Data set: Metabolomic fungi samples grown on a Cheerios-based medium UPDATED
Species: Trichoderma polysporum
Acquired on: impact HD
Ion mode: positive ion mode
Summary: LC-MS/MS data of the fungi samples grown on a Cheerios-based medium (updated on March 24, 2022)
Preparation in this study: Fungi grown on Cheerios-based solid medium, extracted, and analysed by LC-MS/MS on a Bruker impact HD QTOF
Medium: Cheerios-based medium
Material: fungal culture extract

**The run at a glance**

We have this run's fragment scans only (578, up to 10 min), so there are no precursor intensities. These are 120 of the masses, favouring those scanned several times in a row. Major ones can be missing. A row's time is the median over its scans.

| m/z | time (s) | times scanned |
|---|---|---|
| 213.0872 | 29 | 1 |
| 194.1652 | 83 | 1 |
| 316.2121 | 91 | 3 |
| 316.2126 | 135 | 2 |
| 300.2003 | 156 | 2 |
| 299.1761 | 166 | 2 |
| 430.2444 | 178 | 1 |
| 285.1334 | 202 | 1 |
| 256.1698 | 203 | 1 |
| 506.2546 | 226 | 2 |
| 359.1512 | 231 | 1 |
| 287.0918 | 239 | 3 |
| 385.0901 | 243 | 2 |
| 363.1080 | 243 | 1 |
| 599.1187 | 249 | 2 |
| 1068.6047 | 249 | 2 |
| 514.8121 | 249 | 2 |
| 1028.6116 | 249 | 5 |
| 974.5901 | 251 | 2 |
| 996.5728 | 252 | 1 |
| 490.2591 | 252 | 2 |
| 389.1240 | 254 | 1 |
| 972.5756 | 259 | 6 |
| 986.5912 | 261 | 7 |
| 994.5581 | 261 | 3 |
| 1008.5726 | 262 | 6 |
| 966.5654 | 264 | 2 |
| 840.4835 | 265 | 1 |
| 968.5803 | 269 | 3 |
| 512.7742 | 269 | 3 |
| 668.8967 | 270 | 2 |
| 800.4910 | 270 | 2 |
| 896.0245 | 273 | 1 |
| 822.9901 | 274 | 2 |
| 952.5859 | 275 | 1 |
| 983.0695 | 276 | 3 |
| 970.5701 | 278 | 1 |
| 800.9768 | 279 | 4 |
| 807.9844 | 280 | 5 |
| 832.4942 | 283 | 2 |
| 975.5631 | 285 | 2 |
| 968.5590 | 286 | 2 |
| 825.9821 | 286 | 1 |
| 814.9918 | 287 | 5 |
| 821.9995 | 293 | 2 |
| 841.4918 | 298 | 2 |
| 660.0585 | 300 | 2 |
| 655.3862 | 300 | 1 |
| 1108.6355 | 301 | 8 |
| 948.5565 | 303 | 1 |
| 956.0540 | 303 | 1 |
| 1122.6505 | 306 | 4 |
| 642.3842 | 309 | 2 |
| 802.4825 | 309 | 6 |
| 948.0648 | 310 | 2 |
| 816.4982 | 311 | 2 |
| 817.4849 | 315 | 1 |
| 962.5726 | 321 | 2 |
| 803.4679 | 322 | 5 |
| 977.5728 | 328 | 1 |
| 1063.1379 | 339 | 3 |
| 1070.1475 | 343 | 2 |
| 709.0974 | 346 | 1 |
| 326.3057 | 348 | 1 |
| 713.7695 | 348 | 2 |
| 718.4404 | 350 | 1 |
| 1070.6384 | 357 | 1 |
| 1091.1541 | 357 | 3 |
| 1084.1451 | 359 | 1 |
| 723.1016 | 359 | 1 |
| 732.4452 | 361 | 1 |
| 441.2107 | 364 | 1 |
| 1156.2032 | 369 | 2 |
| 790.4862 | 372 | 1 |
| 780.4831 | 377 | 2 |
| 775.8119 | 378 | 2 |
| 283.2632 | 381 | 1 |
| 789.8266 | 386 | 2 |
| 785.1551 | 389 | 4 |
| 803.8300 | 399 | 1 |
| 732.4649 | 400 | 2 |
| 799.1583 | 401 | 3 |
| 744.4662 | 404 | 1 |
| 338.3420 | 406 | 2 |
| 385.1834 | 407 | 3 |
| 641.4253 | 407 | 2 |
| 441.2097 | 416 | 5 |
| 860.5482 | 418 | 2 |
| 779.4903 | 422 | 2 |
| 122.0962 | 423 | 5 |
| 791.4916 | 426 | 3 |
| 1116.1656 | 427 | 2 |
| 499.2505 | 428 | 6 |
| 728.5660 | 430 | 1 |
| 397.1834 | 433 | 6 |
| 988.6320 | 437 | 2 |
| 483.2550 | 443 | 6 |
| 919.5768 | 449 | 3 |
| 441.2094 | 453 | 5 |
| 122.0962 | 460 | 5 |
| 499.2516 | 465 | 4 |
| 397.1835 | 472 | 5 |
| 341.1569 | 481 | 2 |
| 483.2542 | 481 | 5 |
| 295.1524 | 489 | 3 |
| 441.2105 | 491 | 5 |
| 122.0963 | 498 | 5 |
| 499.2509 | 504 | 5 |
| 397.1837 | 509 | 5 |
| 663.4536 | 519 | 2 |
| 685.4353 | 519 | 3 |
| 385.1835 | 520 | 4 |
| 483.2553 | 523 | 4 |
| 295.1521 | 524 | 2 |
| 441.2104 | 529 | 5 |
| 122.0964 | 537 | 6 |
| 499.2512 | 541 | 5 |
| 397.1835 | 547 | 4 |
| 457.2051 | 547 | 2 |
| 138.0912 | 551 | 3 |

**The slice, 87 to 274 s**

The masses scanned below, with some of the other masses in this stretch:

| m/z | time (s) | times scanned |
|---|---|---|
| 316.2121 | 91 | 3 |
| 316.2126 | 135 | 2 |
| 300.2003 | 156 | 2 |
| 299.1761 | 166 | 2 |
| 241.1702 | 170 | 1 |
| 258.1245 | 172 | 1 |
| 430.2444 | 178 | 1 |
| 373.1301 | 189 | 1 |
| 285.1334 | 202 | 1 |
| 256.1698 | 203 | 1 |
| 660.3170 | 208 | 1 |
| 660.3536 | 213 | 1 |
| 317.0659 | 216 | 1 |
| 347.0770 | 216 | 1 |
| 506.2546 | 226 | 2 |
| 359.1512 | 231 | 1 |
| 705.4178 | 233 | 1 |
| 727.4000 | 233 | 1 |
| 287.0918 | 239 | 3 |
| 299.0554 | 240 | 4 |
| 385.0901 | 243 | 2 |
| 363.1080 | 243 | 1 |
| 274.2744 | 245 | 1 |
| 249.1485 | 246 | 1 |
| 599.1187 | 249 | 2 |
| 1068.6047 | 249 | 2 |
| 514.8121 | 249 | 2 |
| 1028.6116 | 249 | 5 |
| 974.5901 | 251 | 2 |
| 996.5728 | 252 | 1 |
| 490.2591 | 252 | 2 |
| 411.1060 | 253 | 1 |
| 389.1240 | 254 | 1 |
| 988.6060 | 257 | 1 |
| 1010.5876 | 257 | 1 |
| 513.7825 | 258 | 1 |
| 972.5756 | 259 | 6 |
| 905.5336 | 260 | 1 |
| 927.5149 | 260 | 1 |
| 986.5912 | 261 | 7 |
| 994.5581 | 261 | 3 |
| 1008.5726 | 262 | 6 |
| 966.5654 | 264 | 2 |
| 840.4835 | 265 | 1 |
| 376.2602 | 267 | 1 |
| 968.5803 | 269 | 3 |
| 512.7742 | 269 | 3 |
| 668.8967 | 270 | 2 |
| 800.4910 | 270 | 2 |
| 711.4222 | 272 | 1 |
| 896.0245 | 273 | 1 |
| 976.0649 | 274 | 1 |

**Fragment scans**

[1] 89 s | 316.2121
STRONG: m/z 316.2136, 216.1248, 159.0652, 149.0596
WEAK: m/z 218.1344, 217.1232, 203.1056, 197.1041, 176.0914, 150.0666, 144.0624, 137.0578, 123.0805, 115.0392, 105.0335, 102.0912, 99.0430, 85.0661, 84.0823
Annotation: The ion is C16H30NO5+.
Peaks:
m/z 102.0912 C5H12NO+
m/z 105.0335 C7H5O+
m/z 115.0392 C5H7O3+
m/z 123.0805 C8H11O+
m/z 149.0596 C9H9O2+
m/z 159.0652 C7H11O4+
m/z 176.0914 C7H14NO4+
m/z 217.1232 C14H17O2+
m/z 316.2136 C16H30NO5+ precursor

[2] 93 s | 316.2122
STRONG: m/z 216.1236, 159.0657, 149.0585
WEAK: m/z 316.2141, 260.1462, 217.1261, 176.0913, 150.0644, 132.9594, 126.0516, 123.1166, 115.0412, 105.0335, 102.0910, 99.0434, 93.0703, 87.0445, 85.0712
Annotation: Tentatively COC(=O)CCC(=O)OCCN1C(C)(C)CC(O)CC1(C)C or a related isomer (C16H29NO5, [M+H]+).
Ranked candidates for C16H29NO5 [M+H]+:
COC(=O)CCC(=O)OCCN1C(C)(C)CC(O)CC1(C)C (41%)
C=C(CC(=O)OC)OOCCN1C(C)(C)CC(O)CC1(C)C (7%)
COC(=O)CCC(=O)OCCN1C(C)(C)CCC(O)C1(C)C (5%)
something else (47%)
Peaks:
m/z 99.0434 C5H7O2+
m/z 102.0910 C5H12NO+
m/z 115.0412 C8H5N+•
m/z 123.1166 C9H15+
m/z 159.0657 C7H11O4+
m/z 176.0913 C7H14NO4+
m/z 216.1236 C10H18NO4+
m/z 316.2141 C16H30NO5+ precursor

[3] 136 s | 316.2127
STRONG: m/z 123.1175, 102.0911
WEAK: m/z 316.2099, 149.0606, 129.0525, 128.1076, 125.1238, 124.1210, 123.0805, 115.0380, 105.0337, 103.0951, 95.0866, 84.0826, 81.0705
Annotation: Ion C16H30NO5+, likely [M+H]+ of C16H29NO5; structure open. Class: Fatty Acyls.
Ranked candidates for C16H29NO5 [M+H]+:
COC(=O)CCC(=O)OCCN1C(C)(C)CC(O)CC1(C)C (11%)
CC1(C)CC(OC(=O)CCCC(=O)O)CC(C)(C)N1CCO (in silico) (3%)
COC(=O)CCC(=O)OC1CC(C)(C)N(CCO)C(C)(C)C1 (in silico) (3%)
something else (83%)
Peaks:
m/z 81.0705 C6H9+
m/z 102.0911 C5H12NO+
m/z 105.0337 C7H5O+
m/z 123.0805 C8H11O+
m/z 123.1175 C9H15+
m/z 128.1076 C7H14NO+
m/z 149.0606 C9H9O2+
m/z 316.2099 C16H30NO5+ precursor

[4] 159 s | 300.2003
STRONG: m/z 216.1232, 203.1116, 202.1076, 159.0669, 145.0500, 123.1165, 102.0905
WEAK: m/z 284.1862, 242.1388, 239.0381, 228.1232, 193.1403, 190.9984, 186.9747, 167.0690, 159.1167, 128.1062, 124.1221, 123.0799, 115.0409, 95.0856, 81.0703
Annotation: Likely magnesium adduct ion: MgC12H31NO4Na+.

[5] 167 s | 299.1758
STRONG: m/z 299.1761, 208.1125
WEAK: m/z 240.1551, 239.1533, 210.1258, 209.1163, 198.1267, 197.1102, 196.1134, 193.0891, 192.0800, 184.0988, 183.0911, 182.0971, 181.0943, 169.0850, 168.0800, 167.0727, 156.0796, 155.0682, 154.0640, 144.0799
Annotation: C18H22N2O2, seen as [M+H]+. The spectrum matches Roquefortine A, CC(=O)OC1C(C)CN(C)C2Cc3c[nH]c4cccc(c34)C12 (MSI level 2). Compound class: Alkaloids and derivatives / Ergoline and derivatives.
Peaks:
m/z 144.0799 C10H10N+
m/z 167.0727 C12H9N+•
m/z 168.0800 C12H10N+
m/z 182.0971 C13H12N+
m/z 183.0911 C12H11N2+
m/z 193.0891 C14H11N+•
m/z 208.1125 C15H14N+ loss of C3H9NO2
m/z 299.1761 C18H23N2O2+ precursor

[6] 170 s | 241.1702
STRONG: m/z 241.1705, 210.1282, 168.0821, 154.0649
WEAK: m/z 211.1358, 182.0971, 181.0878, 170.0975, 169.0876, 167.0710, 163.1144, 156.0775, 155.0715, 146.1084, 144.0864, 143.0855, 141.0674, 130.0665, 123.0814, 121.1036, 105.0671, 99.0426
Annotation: Mass differences fit CH5N to 210.1282, C3H9N to 182.0971. Small ions: 143.0855 C11H11+.

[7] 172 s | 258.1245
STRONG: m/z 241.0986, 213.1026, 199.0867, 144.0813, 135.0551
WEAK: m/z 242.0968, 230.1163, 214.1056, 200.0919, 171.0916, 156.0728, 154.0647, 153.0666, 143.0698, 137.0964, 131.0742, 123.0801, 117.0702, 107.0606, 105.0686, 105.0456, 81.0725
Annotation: Tentative composition C14H16N3O2+.
Peaks:
m/z 105.0456 C6H5N2+
m/z 107.0606 C6H7N2+
m/z 117.0702 C9H9+
m/z 123.0801 C8H11O+
m/z 135.0551 C7H7N2O+
m/z 137.0964 C9H13O+
m/z 144.0813 C10H10N+
m/z 153.0666 C7H9N2O2+
m/z 154.0647 C11H8N+
m/z 171.0916 C11H11N2+ loss of C3H5NO2
m/z 199.0867 C12H11N2O+ loss of C2H5NO
m/z 213.1026 C13H13N2O+ loss of CH3NO

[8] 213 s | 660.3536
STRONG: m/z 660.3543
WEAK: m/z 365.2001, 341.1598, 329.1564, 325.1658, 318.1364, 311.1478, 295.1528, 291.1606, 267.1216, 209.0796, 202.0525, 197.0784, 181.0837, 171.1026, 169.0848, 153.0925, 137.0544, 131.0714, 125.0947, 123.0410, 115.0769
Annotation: Not annotated.

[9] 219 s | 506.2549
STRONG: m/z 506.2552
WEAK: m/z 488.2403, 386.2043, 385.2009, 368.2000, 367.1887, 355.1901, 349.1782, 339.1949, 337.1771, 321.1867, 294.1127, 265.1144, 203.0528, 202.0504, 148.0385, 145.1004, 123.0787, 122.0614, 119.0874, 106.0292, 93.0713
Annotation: Tentative composition C30H36NO6+.
Ranked candidates for C30H35NO6 [M+H]+:
Decaturin A, CC1=CCC2C(C)(CCC3(O)C24CCC(O)(OC4)C3(C)C)C12Cc1c(cc(-c3cccnc3)oc1=O)O2 (10%)
something else (90%)
Peaks:
m/z 106.0292 C6H4NO+
m/z 145.1004 C11H13+
m/z 148.0385 C8H6NO2+
m/z 202.0504 C11H8NO3+
m/z 294.1127 C18H16NO3+
m/z 339.1949 C22H27O3+
m/z 355.1901 C22H27O4+
m/z 368.2000 C26H26NO+
m/z 385.2009 C23H29O5+
m/z 506.2552 C30H36NO6+ precursor

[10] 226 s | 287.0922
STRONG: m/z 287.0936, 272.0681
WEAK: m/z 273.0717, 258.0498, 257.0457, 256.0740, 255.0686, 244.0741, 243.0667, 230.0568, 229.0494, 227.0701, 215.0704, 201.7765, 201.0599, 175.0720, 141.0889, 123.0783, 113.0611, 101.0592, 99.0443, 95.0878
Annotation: Ion C16H15O5+, likely [M+H]+ of C16H14O5; structure open.
Peaks:
m/z 215.0704 C13H11O3+ loss of C3H4O2
m/z 229.0494 C13H9O4+ loss of C3H6O
m/z 272.0681 C15H12O5+•
m/z 287.0936 C16H15O5+ precursor

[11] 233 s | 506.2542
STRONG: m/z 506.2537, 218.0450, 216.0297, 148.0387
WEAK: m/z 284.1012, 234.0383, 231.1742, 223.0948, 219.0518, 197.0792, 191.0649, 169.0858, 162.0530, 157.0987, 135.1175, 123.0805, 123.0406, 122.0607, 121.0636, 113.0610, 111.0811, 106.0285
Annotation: Tentative composition C30H36NO6+.
Peaks:
m/z 106.0285 C6H4NO+
m/z 111.0811 C7H11O+
m/z 122.0607 C7H8NO+
m/z 123.0805 C8H11O+
m/z 135.1175 C10H15+
m/z 148.0387 C8H6NO2+
m/z 169.0858 C9H13O3+
m/z 216.0297 C11H6NO4+
m/z 218.0450 C11H8NO4+
m/z 219.0518 C11H9NO4+•
m/z 231.1742 C16H23O+
m/z 506.2537 C30H36NO6+ precursor

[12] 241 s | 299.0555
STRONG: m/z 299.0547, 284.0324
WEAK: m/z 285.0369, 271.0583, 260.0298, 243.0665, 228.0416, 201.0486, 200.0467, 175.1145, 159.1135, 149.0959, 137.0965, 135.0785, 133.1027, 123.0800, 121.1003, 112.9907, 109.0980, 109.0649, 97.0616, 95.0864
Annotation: The ion is C16H11O6+.

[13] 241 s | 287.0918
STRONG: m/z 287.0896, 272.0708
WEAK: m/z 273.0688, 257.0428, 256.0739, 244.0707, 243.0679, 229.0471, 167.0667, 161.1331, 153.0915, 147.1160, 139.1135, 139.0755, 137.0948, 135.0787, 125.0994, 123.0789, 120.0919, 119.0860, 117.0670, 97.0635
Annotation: Ion C16H15O5+, likely [M+H]+ of C16H14O5; structure open. Some main peaks are unassigned, so the spectrum may be mixed.

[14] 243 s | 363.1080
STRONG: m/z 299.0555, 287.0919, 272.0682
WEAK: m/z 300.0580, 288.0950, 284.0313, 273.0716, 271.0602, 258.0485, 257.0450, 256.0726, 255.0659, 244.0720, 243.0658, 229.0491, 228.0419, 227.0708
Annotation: Neutral formula C18H18O8 ([M+H]+); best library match methyl asterrate, SMILES COC(=O)c1cc(O)cc(OC)c1Oc1cc(C)cc(O)c1C(=O)OC. Class: Benzenoids / Benzene and substituted derivatives.
Peaks:
m/z 227.0708 C14H11O3+
m/z 229.0491 C13H9O4+
m/z 243.0658 C14H11O4+
m/z 255.0659 C15H11O4+
m/z 257.0450 C14H9O5+
m/z 271.0602 C15H11O5+ loss of C3H8O3
m/z 272.0682 C15H12O5+•
m/z 287.0919 C16H15O5+ loss of C2H4O3
m/z 299.0555 C16H11O6+

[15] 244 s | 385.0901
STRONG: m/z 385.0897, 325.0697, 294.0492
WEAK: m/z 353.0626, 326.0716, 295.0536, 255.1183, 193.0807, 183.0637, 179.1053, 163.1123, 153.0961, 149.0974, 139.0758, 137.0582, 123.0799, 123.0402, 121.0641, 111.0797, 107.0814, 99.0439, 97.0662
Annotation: Appears at about the same time as scan 14, and the two masses fit one molecule, C18H18O8, as [M+H]+ there and [M+Na]+ here. So this ion is probably C18H18NaO8+.
Peaks:
m/z 99.0439 C5H7O2+
m/z 111.0797 C7H11O+
m/z 121.0641 C8H9O+
m/z 123.0799 C8H11O+
m/z 137.0582 C6H10NaO2+
m/z 183.0637 C7H12NaO4+
m/z 294.0492 C15H11NaO5+•
m/z 325.0697 C18H13O6+
m/z 353.0626 C17H14NaO7+ loss of CH4O
m/z 385.0897 C18H18NaO8+ precursor

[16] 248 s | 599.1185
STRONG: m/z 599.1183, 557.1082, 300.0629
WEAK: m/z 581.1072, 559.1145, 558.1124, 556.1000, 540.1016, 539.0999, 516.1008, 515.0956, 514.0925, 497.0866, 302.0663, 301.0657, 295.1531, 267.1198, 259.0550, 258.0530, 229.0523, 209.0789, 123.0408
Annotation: Tentative composition C32H23O12+. Class: Naphthopyrans.
Peaks:
m/z 258.0530 C14H10O5+•
m/z 300.0629 C16H12O6+•
m/z 515.0956 C28H19O10+ loss of C4H4O2
m/z 557.1082 C30H21O11+ loss of C2H2O
m/z 581.1072 C32H21O11+ loss of H2O
m/z 599.1183 C32H23O12+ precursor

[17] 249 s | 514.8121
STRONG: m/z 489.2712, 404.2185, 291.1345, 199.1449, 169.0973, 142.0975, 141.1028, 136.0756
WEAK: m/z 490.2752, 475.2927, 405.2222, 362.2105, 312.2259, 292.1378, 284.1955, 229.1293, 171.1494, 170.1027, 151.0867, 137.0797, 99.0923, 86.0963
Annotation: Small ions: 171.1494 C9H19N2O+, 169.0973 C8H13N2O2+, 151.0867 C8H11N2O+, 142.0975 C6H12N3O+, 141.1028 C7H13N2O+, 136.0756 C8H10NO+, 99.0923 C5H11N2+, 86.0963 C5H12N+. Often a marker: 136.0756 (tyrosine immonium); isomers are possible.

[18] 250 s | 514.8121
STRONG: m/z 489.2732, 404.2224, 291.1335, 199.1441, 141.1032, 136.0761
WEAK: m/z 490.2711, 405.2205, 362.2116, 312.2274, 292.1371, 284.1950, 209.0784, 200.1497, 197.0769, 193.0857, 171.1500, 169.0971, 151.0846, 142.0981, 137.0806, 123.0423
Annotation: Small ions: 169.0971 C8H13N2O2+, 136.0761 C8H10NO+. Often a marker: 136.0761 (tyrosine immonium); isomers are possible.

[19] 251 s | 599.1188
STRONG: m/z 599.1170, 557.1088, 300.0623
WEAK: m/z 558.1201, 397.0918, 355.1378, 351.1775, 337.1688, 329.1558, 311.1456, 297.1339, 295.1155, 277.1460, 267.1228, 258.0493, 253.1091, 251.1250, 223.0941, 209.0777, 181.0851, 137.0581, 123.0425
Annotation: Tentative composition C32H23O12+. This scan alone may not settle the call.

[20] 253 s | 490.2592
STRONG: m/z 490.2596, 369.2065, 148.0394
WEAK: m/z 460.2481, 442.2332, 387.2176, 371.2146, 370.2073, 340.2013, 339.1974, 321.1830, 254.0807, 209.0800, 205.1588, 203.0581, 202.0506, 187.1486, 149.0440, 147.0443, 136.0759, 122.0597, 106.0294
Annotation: Ion C30H36NO5+, likely [M+H]+ of C30H35NO5; structure open.
Ranked candidates for C30H35NO5 [M+H]+:
decaturin C, CC1=CCC2C34CCC(O)(OC3)C(C)(C)C4CCC2(C)C12Cc1c(cc(-c3cccnc3)oc1=O)O2 (15%)
CC1=CCC2C3(C)CCC(=O)C(C)(C)C3CCC2(C)C12Oc1cc(-c3cccnc3)oc(=O)c1C2O (in silico) (3%)
something else (82%)
Peaks:
m/z 106.0294 C6H4NO+
m/z 122.0597 C7H8NO+
m/z 136.0759 C8H10NO+
m/z 147.0443 C9H7O2+
m/z 148.0394 C8H6NO2+
m/z 187.1486 C14H19+
m/z 202.0506 C11H8NO3+
m/z 205.1588 C14H21O+
m/z 254.0807 C15H12NO3+
m/z 339.1974 C25H25N+•
m/z 369.2065 C23H29O4+
m/z 460.2481 C29H34NO4+ loss of CH2O
m/z 490.2596 C30H36NO5+ precursor

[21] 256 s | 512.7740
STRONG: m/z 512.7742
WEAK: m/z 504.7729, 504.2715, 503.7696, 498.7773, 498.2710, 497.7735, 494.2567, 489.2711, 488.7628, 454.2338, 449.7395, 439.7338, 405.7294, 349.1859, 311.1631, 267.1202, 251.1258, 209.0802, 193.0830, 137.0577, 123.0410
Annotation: No confident match or formula.

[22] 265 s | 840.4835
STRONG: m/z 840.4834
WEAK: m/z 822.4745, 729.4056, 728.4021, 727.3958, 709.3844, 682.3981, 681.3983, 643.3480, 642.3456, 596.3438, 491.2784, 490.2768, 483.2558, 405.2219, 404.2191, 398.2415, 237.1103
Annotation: Tentative composition C38H66N9O12+.

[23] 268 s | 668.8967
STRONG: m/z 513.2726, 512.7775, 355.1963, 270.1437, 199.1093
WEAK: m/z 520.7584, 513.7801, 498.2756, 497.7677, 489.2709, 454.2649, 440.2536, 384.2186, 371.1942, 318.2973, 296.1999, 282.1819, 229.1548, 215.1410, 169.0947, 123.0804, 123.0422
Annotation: Small ions: 123.0804 C8H11O+.

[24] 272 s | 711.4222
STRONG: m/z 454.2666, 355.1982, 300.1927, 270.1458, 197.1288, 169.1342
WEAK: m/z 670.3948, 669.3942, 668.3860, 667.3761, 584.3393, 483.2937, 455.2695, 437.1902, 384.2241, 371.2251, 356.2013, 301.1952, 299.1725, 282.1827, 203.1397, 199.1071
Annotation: Small ions: 169.1342 C9H17N2O+. Tentative formulas, best first: C40H59N2O9+, score 0.10.

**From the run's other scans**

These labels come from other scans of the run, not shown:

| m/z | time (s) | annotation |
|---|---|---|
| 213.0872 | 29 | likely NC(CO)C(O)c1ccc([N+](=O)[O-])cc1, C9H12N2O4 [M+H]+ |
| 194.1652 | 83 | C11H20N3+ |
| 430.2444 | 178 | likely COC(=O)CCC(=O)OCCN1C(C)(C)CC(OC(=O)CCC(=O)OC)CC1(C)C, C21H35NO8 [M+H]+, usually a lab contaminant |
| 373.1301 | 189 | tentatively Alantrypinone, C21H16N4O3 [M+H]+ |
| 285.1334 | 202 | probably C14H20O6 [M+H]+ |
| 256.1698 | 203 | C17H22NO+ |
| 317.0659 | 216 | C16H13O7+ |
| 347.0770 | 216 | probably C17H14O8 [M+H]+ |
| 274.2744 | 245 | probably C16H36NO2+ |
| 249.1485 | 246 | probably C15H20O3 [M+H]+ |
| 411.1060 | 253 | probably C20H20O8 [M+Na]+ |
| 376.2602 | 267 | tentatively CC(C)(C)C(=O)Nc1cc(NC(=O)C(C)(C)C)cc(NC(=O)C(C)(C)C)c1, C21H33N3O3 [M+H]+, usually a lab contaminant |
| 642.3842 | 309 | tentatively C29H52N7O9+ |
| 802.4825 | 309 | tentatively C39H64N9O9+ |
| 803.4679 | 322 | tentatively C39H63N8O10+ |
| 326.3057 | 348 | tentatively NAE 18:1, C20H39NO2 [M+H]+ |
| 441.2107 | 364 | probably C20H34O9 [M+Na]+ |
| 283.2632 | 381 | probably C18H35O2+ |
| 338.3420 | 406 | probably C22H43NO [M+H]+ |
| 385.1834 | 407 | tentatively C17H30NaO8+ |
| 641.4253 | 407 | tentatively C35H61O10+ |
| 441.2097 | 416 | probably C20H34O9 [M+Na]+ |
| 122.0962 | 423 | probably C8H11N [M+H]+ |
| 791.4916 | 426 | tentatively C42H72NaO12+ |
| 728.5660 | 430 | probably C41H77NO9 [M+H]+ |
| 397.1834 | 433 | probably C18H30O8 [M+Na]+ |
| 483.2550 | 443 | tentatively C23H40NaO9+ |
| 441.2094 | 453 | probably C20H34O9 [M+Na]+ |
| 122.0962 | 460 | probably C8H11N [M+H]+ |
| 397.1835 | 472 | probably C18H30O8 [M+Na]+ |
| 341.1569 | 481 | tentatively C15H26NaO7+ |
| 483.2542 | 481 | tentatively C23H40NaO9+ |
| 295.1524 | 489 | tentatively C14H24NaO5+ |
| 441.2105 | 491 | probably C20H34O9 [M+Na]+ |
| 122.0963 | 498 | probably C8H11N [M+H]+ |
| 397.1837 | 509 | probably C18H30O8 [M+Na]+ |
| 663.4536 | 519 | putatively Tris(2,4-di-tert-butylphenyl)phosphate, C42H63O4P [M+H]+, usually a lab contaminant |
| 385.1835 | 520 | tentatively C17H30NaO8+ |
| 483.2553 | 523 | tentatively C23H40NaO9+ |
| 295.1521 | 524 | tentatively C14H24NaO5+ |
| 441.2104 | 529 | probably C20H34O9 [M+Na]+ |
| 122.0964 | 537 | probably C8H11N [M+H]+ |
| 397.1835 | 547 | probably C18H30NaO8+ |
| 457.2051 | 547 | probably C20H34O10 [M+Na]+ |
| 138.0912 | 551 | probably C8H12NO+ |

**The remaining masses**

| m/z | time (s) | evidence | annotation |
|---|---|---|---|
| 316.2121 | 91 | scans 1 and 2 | tentatively COC(=O)CCC(=O)OCCN1C(C)(C)CC(O)CC1(C)C or an isomer, C16H29NO5 [M+H]+, usually a lab contaminant |
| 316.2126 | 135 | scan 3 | probably C16H29NO5 [M+H]+ |
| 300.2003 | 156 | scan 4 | probably a magnesium adduct ion |
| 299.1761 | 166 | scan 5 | putatively Roquefortine A, C18H22N2O2 [M+H]+ |
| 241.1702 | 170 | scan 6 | unassigned |
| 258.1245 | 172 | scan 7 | tentatively C14H16N3O2+ |
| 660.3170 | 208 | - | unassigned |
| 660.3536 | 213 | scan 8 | unassigned |
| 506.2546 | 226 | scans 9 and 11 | tentatively C30H36NO6+ |
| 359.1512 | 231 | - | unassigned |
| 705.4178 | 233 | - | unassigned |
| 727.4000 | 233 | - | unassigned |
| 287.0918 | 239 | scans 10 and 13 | probably C16H14O5 [M+H]+ |
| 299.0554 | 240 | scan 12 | probably C16H11O6+ |
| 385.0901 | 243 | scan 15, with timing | probably [M+Na]+ of the molecule that gives 363.1080 (putatively methyl asterrate) |
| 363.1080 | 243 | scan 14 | putatively methyl asterrate, C18H18O8 [M+H]+ |
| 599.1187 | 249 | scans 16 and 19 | tentatively C32H23O12+ |
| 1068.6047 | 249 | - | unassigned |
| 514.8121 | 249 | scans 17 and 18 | unassigned |
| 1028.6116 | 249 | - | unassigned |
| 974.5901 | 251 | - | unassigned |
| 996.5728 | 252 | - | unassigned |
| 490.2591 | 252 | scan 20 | probably C30H35NO5 [M+H]+ |
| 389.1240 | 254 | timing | probably [M+H]+ of the molecule that gives 411.1060 (C20H20O8) |
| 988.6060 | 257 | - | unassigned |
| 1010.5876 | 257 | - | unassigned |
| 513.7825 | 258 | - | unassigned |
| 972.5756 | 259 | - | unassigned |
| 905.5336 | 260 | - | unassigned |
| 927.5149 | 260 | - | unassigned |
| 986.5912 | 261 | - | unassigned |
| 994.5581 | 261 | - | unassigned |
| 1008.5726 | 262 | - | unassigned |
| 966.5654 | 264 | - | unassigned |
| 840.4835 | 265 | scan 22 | tentatively C38H66N9O12+ |
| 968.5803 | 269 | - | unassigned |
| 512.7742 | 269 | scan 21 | unassigned |
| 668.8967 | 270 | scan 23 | unassigned |
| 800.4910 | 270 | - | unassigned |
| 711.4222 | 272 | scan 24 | unassigned |
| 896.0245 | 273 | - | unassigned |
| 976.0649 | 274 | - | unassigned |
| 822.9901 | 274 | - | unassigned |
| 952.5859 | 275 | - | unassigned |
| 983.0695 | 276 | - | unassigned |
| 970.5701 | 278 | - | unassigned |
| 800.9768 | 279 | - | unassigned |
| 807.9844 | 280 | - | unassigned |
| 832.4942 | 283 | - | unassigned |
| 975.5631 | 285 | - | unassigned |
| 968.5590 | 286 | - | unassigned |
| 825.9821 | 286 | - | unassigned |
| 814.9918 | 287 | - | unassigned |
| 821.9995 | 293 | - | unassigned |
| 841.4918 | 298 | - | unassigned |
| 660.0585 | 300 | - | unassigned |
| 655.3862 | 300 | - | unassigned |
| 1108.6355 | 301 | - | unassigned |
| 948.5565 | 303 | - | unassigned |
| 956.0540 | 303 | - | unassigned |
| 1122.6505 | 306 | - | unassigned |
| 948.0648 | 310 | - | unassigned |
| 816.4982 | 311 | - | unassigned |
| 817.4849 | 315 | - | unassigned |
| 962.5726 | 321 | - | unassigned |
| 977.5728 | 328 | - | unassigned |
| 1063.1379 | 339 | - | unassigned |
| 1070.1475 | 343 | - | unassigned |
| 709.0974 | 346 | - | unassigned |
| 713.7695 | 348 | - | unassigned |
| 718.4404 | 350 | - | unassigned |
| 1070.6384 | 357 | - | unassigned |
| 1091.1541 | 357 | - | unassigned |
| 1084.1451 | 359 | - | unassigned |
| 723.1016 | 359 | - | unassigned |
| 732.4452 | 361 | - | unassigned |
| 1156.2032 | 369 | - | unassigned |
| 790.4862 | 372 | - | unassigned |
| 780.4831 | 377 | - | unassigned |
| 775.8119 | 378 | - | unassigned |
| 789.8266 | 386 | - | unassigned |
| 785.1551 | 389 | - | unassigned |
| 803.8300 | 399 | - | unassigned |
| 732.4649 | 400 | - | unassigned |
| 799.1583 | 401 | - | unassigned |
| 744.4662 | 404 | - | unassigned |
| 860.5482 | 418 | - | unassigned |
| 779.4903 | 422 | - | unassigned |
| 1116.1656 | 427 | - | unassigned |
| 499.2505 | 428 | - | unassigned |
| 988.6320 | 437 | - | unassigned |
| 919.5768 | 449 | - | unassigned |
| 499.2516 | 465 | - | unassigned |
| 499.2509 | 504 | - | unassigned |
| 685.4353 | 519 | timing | probably [M+Na]+ of the molecule that gives 663.4536 (putatively Tris(2,4-di-tert-butylphenyl)phosphate), usually a lab contaminant |
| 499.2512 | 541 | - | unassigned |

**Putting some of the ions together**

- At 243 s, 2 masses probably come from one molecule, putatively methyl asterrate (C18H18O8): 363.1080 [M+H]+ and 385.0901 [M+Na]+.
- At 253 s, 2 masses probably come from one molecule, C20H20O8: 411.1060 [M+Na]+ and 389.1240 [M+H]+.
- At 519 s, 2 masses probably come from one molecule, putatively Tris(2,4-di-tert-butylphenyl)phosphate (C42H63O4P), usually a lab contaminant: 663.4536 [M+H]+ and 685.4353 [M+Na]+.